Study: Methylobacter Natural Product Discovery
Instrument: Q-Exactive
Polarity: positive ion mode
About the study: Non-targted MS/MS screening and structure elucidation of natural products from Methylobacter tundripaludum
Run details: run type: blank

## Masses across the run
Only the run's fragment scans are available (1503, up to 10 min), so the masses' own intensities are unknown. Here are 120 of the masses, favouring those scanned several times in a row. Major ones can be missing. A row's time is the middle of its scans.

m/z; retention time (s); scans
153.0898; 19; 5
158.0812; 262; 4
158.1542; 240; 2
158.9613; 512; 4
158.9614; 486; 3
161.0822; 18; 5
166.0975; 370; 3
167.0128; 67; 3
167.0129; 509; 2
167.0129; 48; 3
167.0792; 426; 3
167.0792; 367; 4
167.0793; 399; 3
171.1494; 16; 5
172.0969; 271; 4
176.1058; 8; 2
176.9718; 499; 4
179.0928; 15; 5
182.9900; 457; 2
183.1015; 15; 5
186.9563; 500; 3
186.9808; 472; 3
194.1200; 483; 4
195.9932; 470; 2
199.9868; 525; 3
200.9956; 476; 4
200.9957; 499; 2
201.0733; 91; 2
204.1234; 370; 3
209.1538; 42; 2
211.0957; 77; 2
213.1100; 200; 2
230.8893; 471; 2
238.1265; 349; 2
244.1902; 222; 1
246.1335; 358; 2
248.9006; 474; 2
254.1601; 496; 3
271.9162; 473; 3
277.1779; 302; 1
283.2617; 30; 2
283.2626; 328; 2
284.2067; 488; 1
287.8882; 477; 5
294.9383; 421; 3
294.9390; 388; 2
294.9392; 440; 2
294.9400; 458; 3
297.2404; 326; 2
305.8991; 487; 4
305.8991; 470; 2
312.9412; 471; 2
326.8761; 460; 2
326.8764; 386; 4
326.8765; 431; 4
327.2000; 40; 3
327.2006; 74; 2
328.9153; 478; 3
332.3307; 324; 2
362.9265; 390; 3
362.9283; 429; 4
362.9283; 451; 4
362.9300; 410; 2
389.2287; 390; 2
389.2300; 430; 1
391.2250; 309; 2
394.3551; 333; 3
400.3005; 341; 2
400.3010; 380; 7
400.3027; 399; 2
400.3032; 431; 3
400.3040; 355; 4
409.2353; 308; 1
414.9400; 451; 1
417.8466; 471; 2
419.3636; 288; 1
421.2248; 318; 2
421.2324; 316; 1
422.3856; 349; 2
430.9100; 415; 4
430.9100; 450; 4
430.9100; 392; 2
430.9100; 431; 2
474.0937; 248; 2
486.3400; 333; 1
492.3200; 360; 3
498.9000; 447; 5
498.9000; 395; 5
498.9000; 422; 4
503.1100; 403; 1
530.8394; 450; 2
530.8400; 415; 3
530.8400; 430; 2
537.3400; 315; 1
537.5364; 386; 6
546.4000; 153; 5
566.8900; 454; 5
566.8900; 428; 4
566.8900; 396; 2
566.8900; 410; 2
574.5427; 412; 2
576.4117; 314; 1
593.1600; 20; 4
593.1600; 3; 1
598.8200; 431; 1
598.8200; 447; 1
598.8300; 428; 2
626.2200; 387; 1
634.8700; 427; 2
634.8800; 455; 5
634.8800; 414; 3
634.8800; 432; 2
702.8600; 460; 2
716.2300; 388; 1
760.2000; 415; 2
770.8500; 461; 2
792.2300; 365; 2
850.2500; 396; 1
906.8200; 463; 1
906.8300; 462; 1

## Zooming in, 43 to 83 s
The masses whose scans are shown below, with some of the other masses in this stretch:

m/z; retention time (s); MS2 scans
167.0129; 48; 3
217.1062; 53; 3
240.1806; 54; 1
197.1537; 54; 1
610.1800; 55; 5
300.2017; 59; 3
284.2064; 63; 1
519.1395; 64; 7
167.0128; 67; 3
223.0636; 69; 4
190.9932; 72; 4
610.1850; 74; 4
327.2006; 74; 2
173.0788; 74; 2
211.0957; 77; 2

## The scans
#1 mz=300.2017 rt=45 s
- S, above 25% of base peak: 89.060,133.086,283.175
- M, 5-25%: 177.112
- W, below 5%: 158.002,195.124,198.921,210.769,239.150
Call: [M+NH4]+ of C12H26O7: Hexaethylene glycol, OCCOCCOCCOCCOCCOCCO, or an isomer much like it. (p = 0.94). Likely class: Organooxygen compounds.
Candidates for C12H26O7 [M+NH4]+, with the chance of each:
0.47 Hexaethylene glycol, OCCOCCOCCOCCOCCOCCO
0.53 not listed
Peaks:
m/z 89.060 C4H9O2+
m/z 133.086 C6H13O3+
m/z 283.175 C12H27O7+ (loss of NH3)

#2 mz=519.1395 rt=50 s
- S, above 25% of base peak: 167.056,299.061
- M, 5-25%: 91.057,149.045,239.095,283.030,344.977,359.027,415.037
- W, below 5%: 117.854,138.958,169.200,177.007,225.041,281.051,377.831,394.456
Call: Likely siloxane background ion. (p = 0.95)

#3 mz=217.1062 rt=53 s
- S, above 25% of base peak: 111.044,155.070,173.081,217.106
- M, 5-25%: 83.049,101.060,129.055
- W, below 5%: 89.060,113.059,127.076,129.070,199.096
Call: [M+H]+ of C10H16O5; a weak lead is Lactone G (AA-DEG), O=C1CCCCC(=O)OCCOCCO1 or something close to it. (p = 0.62).
Candidates for C10H16O5 [M+H]+, with the chance of each:
0.48 Lactone G (AA-DEG), O=C1CCCCC(=O)OCCOCCO1
0.52 not listed
Peaks:
m/z 83.049 C5H7O+
m/z 89.060 C4H9O2+
m/z 101.060 C5H9O2+
m/z 111.044 C6H7O2+
m/z 127.076 C7H11O2+ (loss of C3H6O3)
m/z 129.055 C6H9O3+ (loss of C4H8O2)
m/z 155.070 C8H11O3+ (loss of C2H6O2)
m/z 173.081 C8H13O4+ (loss of C2H4O)
m/z 199.096 C10H15O4+ (loss of H2O)
m/z 217.106 C10H17O5+ (precursor)

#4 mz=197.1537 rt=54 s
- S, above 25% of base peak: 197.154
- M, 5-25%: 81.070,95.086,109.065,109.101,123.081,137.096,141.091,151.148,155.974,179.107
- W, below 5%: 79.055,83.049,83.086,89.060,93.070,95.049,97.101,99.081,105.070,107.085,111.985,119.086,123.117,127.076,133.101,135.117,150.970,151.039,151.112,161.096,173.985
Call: Ion formula C12H21O2+; adduct and structure open. (p = 1.00).
Peaks:
m/z 79.055 C6H7+
m/z 81.070 C6H9+
m/z 83.049 C5H7O+
m/z 83.086 C6H11+
m/z 93.070 C7H9+
m/z 95.049 C6H7O+
m/z 95.086 C7H11+
m/z 97.101 C7H13+
m/z 99.081 C6H11O+ (loss of C6H10O)
m/z 105.070 C8H9+
m/z 107.085 C8H11+ (loss of C4H10O2)
m/z 109.065 C7H9O+ (loss of C5H12O)
m/z 109.101 C8H13+ (loss of C4H8O2)
m/z 119.086 C9H11+
m/z 123.081 C8H11O+ (loss of C4H10O)
m/z 123.117 C9H15+ (loss of C3H6O2)
m/z 127.076 C7H11O2+ (loss of C5H10)
m/z 133.101 C10H13+
m/z 135.117 C10H15+ (loss of C2H6O2)
m/z 137.096 C9H13O+ (loss of C3H8O)
m/z 141.091 C8H13O2+ (loss of C4H8)
m/z 151.112 C10H15O+ (loss of C2H6O)
m/z 151.148 C11H19+ (loss of CH2O2)
m/z 197.154 C12H21O2+ (precursor)

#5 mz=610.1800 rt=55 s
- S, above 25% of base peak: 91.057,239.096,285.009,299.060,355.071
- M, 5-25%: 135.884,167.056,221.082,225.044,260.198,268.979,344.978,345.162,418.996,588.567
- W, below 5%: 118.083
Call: Likely siloxane background ion. (p = 0.95)

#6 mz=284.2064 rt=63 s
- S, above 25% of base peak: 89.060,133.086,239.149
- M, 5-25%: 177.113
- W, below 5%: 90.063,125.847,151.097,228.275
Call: C12H30NO6+; most likely C12H26O6 as [M+NH4]+. No structure assigned. (p = 0.92).
Candidates for C12H26O6 [M+NH4]+, with the chance of each:
0.40 3,6,9,12,15-Pentaoxaheptadecan-1-ol, CCOCCOCCOCCOCCOCCO
0.60 not listed
Peaks:
m/z 89.060 C4H9O2+
m/z 133.086 C6H13O3+
m/z 239.149 C10H23O6+ (loss of C2H7N)

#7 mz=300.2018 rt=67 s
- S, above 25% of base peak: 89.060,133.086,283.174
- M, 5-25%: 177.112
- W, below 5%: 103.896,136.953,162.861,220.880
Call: [M+NH4]+ of C12H26O7: Hexaethylene glycol, OCCOCCOCCOCCOCCOCCO, or an isomer much like it. (p = 0.94). Likely class: Organooxygen compounds.
Candidates for C12H26O7 [M+NH4]+, with the chance of each:
0.47 Hexaethylene glycol, OCCOCCOCCOCCOCCOCCO
0.53 not listed
Peaks:
m/z 89.060 C4H9O2+
m/z 133.086 C6H13O3+
m/z 283.174 C12H27O7+ (loss of NH3)

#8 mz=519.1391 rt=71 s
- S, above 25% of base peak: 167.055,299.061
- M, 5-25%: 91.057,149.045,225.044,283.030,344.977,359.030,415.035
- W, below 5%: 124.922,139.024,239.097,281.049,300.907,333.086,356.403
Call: Likely siloxane background ion. (p = 0.95)

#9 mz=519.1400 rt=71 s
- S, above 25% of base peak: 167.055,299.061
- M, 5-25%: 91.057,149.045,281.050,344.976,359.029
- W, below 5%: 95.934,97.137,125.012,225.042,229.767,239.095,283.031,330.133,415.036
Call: Likely siloxane background ion. (p = 0.95)

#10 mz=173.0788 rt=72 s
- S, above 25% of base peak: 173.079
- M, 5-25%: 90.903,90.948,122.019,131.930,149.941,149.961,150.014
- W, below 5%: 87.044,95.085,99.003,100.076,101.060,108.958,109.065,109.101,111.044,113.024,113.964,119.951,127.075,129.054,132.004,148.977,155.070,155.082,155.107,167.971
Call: By mass alone: 113.024 C5H5O3+.

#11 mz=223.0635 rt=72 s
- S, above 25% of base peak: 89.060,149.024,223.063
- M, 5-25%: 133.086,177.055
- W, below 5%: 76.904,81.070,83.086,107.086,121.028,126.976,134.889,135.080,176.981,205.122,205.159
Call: Reads as calcium adduct ion (CaC10H15O3+). (p = 0.57)

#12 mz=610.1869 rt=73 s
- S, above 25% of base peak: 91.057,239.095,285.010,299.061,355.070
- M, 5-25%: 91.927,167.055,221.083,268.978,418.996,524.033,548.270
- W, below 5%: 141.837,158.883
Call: Likely siloxane background ion. (p = 0.95)

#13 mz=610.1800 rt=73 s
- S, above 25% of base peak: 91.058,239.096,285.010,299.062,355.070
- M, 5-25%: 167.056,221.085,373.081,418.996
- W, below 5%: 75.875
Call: Likely siloxane background ion. (p = 0.95)

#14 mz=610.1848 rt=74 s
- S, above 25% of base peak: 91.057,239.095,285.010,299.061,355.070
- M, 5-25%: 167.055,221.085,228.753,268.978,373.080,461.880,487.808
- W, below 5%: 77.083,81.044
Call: Likely siloxane background ion. (p = 0.95)

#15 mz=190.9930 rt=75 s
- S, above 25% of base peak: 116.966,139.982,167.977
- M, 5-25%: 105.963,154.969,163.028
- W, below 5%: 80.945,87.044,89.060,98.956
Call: Likely inorganic or metal-containing ion. (p = 0.80)

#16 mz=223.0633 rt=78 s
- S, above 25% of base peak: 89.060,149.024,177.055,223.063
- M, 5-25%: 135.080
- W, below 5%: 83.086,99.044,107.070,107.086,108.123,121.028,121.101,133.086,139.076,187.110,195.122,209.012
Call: Reads as calcium adduct ion (CaC10H15O3+). (p = 0.57)

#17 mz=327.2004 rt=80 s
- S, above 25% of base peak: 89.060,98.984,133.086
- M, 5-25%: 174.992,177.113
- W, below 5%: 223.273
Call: Ion formula C14H31O8+; adduct and structure open. Much of the strong signal is not assigned to this ion.

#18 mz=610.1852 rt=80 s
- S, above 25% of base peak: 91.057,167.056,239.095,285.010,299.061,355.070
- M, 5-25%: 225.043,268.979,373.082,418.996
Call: Likely siloxane background ion. (p = 0.95)

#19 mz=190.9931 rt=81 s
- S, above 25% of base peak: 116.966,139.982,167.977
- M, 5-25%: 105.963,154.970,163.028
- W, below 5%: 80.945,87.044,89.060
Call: Likely inorganic or metal-containing ion. (p = 0.80)

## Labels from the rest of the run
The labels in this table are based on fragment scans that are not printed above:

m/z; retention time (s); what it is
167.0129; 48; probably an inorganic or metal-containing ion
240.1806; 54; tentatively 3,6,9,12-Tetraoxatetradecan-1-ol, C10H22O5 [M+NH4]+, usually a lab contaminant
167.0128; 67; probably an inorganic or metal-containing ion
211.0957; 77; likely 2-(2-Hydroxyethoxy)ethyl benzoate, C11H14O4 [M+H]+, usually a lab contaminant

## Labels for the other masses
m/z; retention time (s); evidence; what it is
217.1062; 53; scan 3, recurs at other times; tentatively Lactone G (AA-DEG) or an isomer, C10H16O5 [M+H]+, usually a lab contaminant (perhaps background, or a peak's tail)
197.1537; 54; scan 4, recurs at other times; C12H21O2+ (perhaps background, or a peak's tail)
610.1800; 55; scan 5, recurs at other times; probably a siloxane background ion (perhaps background, or a peak's tail)
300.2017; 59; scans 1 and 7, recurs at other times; Hexaethylene glycol or an isomer, C12H26O7 [M+NH4]+, usually a lab contaminant (perhaps background, or a peak's tail)
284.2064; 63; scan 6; probably C12H26O6 [M+NH4]+
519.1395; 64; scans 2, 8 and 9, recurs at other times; probably a siloxane background ion (perhaps background, or a peak's tail)
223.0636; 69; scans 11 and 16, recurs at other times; probably a calcium adduct ion (perhaps background, or a peak's tail)
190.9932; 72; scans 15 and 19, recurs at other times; probably an inorganic or metal-containing ion (perhaps background, or a peak's tail)
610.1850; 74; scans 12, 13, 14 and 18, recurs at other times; probably a siloxane background ion (perhaps background, or a peak's tail)
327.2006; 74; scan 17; probably C14H31O8+ (the spectrum may be mixed)
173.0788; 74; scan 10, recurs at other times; no label (perhaps background, or a peak's tail)